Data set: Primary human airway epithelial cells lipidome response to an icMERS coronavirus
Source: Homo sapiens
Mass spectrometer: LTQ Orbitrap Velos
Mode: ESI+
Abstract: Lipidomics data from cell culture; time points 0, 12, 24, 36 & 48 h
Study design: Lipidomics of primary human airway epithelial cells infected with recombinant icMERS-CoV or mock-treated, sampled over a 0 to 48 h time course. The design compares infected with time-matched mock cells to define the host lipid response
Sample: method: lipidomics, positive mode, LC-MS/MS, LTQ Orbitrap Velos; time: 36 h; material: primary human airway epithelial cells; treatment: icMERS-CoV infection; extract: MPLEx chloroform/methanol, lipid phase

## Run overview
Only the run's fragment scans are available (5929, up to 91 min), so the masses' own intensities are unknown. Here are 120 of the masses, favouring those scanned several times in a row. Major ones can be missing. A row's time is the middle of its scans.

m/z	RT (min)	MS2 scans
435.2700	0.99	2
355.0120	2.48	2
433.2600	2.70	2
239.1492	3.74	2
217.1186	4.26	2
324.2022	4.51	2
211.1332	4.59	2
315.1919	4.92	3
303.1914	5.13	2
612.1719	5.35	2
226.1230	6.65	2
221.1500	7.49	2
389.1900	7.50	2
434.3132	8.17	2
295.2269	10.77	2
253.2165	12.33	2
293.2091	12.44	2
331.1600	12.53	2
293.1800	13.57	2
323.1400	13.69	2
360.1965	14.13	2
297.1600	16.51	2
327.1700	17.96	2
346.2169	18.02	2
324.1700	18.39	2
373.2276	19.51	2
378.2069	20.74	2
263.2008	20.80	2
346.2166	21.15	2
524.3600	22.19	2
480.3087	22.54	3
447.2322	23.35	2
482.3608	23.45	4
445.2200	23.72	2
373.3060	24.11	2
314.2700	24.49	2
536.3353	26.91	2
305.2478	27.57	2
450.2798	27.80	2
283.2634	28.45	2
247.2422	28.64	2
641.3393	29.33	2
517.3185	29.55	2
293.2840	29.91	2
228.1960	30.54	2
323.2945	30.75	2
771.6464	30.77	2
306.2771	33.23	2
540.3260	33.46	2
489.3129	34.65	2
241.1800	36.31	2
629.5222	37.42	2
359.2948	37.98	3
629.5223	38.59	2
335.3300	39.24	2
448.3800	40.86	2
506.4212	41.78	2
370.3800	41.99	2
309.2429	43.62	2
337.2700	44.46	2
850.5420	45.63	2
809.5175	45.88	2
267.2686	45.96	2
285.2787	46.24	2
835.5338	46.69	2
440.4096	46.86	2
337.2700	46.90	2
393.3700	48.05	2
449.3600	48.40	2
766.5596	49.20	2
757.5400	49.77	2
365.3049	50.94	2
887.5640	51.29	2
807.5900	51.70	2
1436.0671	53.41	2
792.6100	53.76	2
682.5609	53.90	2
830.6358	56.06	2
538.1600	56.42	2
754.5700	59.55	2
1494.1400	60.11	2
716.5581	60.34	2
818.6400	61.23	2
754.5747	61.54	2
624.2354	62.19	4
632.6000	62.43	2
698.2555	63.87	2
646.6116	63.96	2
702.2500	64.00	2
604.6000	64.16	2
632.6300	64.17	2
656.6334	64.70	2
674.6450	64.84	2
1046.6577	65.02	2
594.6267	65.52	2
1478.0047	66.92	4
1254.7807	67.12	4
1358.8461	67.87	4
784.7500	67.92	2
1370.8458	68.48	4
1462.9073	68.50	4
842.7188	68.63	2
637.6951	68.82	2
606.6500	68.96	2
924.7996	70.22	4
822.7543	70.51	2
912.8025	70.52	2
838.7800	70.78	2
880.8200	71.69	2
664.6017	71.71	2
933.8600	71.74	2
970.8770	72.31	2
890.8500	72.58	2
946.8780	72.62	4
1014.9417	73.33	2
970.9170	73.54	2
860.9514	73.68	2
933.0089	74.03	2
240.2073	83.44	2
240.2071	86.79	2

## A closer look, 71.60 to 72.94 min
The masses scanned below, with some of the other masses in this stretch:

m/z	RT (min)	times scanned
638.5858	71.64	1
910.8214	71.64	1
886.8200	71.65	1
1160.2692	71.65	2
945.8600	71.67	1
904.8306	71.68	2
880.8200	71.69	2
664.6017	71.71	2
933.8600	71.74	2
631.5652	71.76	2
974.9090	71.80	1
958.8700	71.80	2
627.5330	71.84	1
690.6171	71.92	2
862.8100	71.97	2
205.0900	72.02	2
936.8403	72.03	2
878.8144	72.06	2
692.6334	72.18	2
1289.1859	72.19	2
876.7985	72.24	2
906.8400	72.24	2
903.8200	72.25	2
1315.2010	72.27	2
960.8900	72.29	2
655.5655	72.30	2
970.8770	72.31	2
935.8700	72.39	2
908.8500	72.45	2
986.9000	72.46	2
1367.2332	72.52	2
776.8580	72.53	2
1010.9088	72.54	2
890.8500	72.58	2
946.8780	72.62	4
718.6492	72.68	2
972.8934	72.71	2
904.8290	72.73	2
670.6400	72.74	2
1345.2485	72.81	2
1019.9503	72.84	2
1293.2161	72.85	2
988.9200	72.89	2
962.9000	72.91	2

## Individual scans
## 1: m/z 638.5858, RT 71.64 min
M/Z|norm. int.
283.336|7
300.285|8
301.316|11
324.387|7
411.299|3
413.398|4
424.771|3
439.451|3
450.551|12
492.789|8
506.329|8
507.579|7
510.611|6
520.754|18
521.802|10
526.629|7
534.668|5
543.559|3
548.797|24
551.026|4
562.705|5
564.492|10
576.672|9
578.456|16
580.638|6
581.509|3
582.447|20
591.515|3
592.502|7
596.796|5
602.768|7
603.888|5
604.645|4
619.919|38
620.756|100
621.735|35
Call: Likely inorganic or metal-containing ion.

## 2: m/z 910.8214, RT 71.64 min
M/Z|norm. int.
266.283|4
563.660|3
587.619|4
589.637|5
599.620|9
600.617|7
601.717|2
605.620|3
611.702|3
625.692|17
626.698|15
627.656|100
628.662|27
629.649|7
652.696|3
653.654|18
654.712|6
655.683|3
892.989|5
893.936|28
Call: Tentative composition C59H108NO5+. A better scan would help confirm this.

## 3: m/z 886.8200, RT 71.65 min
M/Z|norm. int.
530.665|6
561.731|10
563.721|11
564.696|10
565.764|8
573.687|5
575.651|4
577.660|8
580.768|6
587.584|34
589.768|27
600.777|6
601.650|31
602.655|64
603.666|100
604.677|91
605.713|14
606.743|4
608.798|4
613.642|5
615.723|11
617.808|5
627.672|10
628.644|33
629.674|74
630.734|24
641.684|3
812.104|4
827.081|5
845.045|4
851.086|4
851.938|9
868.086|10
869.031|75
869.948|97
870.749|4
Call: Tentative composition C57H108NO5+. Another ion of the same compound would help confirm this.

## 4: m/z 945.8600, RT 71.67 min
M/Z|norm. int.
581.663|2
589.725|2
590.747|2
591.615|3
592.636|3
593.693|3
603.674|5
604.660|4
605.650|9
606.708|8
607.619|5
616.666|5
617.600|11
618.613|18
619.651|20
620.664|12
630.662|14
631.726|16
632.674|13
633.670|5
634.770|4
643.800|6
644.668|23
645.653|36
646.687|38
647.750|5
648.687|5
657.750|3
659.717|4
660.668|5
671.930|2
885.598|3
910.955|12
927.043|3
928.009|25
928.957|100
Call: Tentative composition C59H113N2O6+. Another ion of the same compound would help confirm this.

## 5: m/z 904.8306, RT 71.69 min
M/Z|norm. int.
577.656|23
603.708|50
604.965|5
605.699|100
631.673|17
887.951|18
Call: Tentative composition C57H110NO6+.
Peak formulas, by exact mass: 631.673: C44H87O+ | 605.699: C43H89+

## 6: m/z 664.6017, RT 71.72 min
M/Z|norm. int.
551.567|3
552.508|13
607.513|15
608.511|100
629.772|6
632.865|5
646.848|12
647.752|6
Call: Likely inorganic or metal-containing ion.

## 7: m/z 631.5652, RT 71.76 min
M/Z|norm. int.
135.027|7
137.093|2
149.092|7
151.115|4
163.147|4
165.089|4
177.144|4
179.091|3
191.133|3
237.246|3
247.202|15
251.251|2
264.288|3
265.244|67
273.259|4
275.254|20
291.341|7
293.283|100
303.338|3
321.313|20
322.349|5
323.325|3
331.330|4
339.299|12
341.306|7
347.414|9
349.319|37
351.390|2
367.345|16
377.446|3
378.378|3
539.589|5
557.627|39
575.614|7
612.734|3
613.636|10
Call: Tentative composition C41H75O4+.

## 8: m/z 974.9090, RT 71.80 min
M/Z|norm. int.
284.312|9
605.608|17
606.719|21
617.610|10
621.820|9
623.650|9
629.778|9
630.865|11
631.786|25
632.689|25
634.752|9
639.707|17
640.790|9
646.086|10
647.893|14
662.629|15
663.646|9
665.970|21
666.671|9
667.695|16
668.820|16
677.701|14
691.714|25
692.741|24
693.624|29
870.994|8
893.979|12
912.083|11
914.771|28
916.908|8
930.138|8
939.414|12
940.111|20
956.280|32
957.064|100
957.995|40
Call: Tentative composition C62H120NO6+.

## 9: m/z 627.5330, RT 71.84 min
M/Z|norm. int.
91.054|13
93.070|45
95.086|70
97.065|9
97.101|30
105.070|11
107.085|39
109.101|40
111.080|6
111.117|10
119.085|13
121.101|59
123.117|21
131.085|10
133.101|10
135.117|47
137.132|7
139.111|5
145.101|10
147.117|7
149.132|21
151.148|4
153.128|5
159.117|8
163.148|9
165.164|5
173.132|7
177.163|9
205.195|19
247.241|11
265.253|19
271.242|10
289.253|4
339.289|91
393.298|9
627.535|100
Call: C41H71O4+; most likely C41H72O5 as [M+H-H2O]+. No structure assigned.
Peak formulas, by exact mass: 627.535: C41H71O4+ (precursor) | 339.289: C21H39O3+ | 289.253: C20H33O+ | 271.242: C20H31+ | 265.253: C18H33O+ | 247.241: C18H31+ | 205.195: C15H25+ | 177.163: C13H21+ | 173.132: C13H17+ | 165.164: C12H21+ | 163.148: C12H19+ | 159.117: C12H15+ | 153.128: C10H17O+ | 151.148: C11H19+ | 149.132: C11H17+ | 147.117: C11H15+ | 145.101: C11H13+ | 139.111: C9H15O+ | 137.132: C10H17+ | 135.117: C10H15+ | 133.101: C10H13+ | 131.085: C10H11+ | 123.117: C9H15+ | 121.101: C9H13+ | 119.085: C9H11+ | 111.117: C8H15+ | 111.080: C7H11O+ | 109.101: C8H13+ | 107.085: C8H11+ | 105.070: C8H9+ | 97.101: C7H13+ | 97.065: C6H9O+ | 95.086: C7H11+ | 93.070: C7H9+ | 91.054: C7H7+

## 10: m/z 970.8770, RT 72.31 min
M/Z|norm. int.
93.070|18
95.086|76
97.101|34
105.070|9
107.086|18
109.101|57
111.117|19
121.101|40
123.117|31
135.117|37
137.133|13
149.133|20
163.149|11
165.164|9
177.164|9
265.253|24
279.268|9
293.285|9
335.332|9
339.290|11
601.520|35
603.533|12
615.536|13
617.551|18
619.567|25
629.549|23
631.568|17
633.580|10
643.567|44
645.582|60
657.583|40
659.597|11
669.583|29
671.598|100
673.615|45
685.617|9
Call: Level 3: TG 59:4 | C62H112O6 | [M+NH4]+.
Peak formulas, by exact mass: 685.617: C45H81O4+ | 673.615: C44H81O4+ | 671.598: C44H79O4+ | 669.583: C44H77O4+ | 659.597: C43H79O4+ | 657.583: C43H77O4+ | 645.582: C42H77O4+ | 643.567: C42H75O4+ | 633.580: C41H77O4+ | 631.568: C41H75O4+ | 629.549: C41H73O4+ | 619.567: C40H75O4+ | 617.551: C40H73O4+ | 615.536: C40H71O4+ | 603.533: C39H71O4+ | 601.520: C39H69O4+ | 339.290: C21H39O3+ | 335.332: C23H43O+ | 293.285: C20H37O+ | 279.268: C19H35O+ | 265.253: C18H33O+ | 177.164: C13H21+ | 165.164: C12H21+ | 163.149: C12H19+ | 149.133: C11H17+ | 137.133: C10H17+ | 135.117: C10H15+ | 123.117: C9H15+ | 121.101: C9H13+ | 111.117: C8H15+ | 109.101: C8H13+ | 107.086: C8H11+ | 105.070: C8H9+ | 97.101: C7H13+ | 95.086: C7H11+ | 93.070: C7H9+

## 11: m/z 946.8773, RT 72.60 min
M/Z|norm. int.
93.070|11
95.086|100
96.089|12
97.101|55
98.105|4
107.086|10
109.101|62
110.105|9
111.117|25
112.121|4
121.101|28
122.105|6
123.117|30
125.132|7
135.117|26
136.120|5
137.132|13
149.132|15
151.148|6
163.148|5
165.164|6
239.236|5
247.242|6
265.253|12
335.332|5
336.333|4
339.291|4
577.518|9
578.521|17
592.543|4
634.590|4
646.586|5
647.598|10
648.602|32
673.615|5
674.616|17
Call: Tentative composition C60H116NO6+.
Peak formulas, by exact mass: 673.615: C44H81O4+ | 647.598: C42H79O4+ | 577.518: C37H69O4+ | 335.332: C23H43O+ | 265.253: C18H33O+ | 247.242: C18H31+ | 165.164: C12H21+ | 163.148: C12H19+ | 151.148: C11H19+ | 149.132: C11H17+ | 137.132: C10H17+ | 135.117: C10H15+ | 125.132: C9H17+ | 123.117: C9H15+ | 121.101: C9H13+ | 111.117: C8H15+ | 109.101: C8H13+ | 107.086: C8H11+ | 97.101: C7H13+ | 95.086: C7H11+ | 93.070: C7H9+

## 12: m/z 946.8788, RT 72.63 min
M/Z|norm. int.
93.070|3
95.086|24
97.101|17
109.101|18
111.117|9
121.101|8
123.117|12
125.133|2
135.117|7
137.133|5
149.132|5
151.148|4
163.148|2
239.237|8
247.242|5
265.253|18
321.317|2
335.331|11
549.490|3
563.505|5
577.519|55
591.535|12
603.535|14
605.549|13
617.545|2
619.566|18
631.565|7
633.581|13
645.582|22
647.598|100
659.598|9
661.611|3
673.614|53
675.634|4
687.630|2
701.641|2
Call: Level 3: TG 57:2 | C60H112O6 | [M+NH4]+.
Peak formulas, by exact mass: 673.614: C44H81O4+ | 659.598: C43H79O4+ | 647.598: C42H79O4+ | 645.582: C42H77O4+ | 633.581: C41H77O4+ | 631.565: C41H75O4+ | 619.566: C40H75O4+ | 605.549: C39H73O4+ | 603.535: C39H71O4+ | 591.535: C38H71O4+ | 577.519: C37H69O4+ | 563.505: C36H67O4+ | 335.331: C23H43O+ | 265.253: C18H33O+ | 247.242: C18H31+ | 239.237: C16H31O+ | 149.132: C11H17+ | 137.133: C10H17+ | 135.117: C10H15+ | 123.117: C9H15+ | 121.101: C9H13+ | 111.117: C8H15+ | 109.101: C8H13+ | 97.101: C7H13+ | 95.086: C7H11+

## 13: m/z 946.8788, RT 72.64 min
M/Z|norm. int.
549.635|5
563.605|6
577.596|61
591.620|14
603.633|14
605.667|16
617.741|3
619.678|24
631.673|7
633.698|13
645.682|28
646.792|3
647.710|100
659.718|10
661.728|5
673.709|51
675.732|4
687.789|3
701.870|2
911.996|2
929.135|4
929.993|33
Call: Ion formula C60H116NO6+; adduct and structure open.
Peak formulas, by exact mass: 647.710: C45H91O+ | 631.673: C44H87O+ | 619.678: C43H87O+ | 577.596: C39H77O2+ | 549.635: C39H81+

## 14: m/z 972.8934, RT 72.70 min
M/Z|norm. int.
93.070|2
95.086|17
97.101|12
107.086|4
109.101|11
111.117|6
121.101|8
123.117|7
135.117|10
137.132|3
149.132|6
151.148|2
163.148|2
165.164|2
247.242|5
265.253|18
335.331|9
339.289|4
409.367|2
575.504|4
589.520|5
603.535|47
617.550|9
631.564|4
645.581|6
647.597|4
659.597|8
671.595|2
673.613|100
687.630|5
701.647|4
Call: [M+NH4]+ of TG 59:3, C62H114O6 (rule-based lipid annotation).
Peak formulas, by exact mass: 687.630: C45H83O4+ | 673.613: C44H81O4+ | 659.597: C43H79O4+ | 645.581: C42H77O4+ | 617.550: C40H73O4+ | 603.535: C39H71O4+ | 589.520: C38H69O4+ | 335.331: C23H43O+ | 265.253: C18H33O+ | 247.242: C18H31+ | 149.132: C11H17+ | 135.117: C10H15+ | 123.117: C9H15+ | 121.101: C9H13+ | 111.117: C8H15+ | 109.101: C8H13+ | 97.101: C7H13+ | 95.086: C7H11+

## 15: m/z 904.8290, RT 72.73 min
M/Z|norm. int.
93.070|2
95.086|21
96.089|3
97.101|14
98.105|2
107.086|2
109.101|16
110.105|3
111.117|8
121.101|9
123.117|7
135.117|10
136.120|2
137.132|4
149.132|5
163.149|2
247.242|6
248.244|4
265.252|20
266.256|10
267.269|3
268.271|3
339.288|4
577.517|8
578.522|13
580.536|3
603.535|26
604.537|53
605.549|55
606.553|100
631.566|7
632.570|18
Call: [M+NH4]+ of TG 54:2, C57H106O6 (rule-based lipid annotation).
Peak formulas, by exact mass: 631.566: C41H75O4+ | 605.549: C39H73O4+ | 603.535: C39H71O4+ | 577.517: C37H69O4+ | 265.252: C18H33O+ | 247.242: C18H31+ | 149.132: C11H17+ | 135.117: C10H15+ | 123.117: C9H15+ | 121.101: C9H13+ | 111.117: C8H15+ | 109.101: C8H13+ | 97.101: C7H13+ | 95.086: C7H11+

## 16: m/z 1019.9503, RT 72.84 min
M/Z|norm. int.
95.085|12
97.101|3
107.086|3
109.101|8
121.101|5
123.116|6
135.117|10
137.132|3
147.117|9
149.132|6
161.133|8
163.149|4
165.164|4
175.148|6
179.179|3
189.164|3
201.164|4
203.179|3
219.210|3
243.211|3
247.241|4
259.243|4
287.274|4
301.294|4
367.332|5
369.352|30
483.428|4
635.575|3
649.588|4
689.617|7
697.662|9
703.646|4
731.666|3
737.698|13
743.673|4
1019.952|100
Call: Tentative composition C72H123O2+.
Peak formulas, by exact mass: 1019.952: C72H123O2+ (precursor) | 743.673: C52H87O2+ | 737.698: C54H89+ | 697.662: C51H85+ | 635.575: C44H75O2+ | 369.352: C27H45+ | 287.274: C21H35+ | 259.243: C19H31+ | 247.241: C18H31+ | 243.211: C18H27+ | 219.210: C16H27+ | 203.179: C15H23+ | 201.164: C15H21+ | 189.164: C14H21+ | 179.179: C13H23+ | 175.148: C13H19+ | 165.164: C12H21+ | 163.149: C12H19+ | 161.133: C12H17+ | 149.132: C11H17+ | 147.117: C11H15+ | 137.132: C10H17+ | 135.117: C10H15+ | 123.116: C9H15+ | 121.101: C9H13+ | 109.101: C8H13+ | 107.086: C8H11+ | 97.101: C7H13+ | 95.085: C7H11+
Chance of each structure for C72H122O2 [M+H]+: CC(C)CCCC(C)C1CCC2C3CC=C4CC(CCCCCCCCC=CCCCCCCCC(=O)OC5CCC6(C)C(=CCC7C6CCC6(C)C(C(C)CCCC(C)C)CCC76)C5)CCC4(C)C3CCC12C (38%) | none of these (62%)

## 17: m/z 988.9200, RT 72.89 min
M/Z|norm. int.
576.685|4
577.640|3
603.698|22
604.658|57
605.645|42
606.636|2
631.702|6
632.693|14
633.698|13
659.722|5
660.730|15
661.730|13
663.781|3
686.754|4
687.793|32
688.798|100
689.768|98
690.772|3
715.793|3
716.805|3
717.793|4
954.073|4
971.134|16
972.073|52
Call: Ion formula C63H120NO6+; adduct and structure open. The selected precursor is its M+2 isotope peak.

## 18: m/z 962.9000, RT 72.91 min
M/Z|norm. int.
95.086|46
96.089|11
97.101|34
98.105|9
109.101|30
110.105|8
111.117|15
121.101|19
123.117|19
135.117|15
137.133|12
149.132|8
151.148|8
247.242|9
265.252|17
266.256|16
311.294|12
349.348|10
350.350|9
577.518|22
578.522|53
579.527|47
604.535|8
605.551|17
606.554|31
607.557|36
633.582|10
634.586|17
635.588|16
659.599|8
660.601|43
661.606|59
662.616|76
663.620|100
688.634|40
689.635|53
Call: Fragments with one fitting formula: 151.148 C11H19+, 149.132 C11H17+, 137.133 C10H17+, 135.117 C10H15+, 123.117 C9H15+, 121.101 C9H13+, 111.117 C8H15+, 109.101 C8H13+, 97.101 C7H13+, 95.086 C7H11+.

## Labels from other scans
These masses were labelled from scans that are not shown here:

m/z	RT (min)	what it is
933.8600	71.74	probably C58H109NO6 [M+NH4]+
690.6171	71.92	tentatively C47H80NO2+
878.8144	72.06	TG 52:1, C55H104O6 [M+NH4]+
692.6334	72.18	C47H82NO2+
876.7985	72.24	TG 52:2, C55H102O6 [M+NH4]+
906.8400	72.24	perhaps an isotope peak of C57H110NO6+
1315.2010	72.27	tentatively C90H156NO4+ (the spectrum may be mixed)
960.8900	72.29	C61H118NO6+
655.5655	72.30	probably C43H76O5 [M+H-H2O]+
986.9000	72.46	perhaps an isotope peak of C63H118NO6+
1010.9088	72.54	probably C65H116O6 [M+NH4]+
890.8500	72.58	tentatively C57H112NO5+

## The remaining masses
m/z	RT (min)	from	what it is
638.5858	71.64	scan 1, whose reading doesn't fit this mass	not assigned
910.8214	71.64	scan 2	tentatively C59H108NO5+
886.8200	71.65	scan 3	tentatively C57H108NO5+
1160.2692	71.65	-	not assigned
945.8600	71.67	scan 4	tentatively C59H113N2O6+
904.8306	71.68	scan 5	tentatively C57H110NO6+
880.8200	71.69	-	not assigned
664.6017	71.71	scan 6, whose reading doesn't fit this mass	not assigned
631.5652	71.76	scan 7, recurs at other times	tentatively C41H75O4+ (perhaps background, or a peak's tail)
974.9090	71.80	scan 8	tentatively C62H120NO6+
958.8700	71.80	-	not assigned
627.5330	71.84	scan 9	probably C41H72O5 [M+H-H2O]+
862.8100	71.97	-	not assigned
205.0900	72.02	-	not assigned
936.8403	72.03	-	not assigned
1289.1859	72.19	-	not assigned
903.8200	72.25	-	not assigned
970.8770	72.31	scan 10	TG 59:4, C62H112O6 [M+NH4]+
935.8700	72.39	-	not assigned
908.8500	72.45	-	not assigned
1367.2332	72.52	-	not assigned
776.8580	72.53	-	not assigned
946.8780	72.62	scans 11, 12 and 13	TG 57:2, C60H112O6 [M+NH4]+
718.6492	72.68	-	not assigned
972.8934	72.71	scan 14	TG 59:3, C62H114O6 [M+NH4]+
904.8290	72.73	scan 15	TG 54:2, C57H106O6 [M+NH4]+
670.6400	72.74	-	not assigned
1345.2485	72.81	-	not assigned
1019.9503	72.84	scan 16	tentatively C72H123O2+
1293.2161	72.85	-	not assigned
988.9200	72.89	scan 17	perhaps an isotope peak of C63H120NO6+
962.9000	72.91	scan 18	not assigned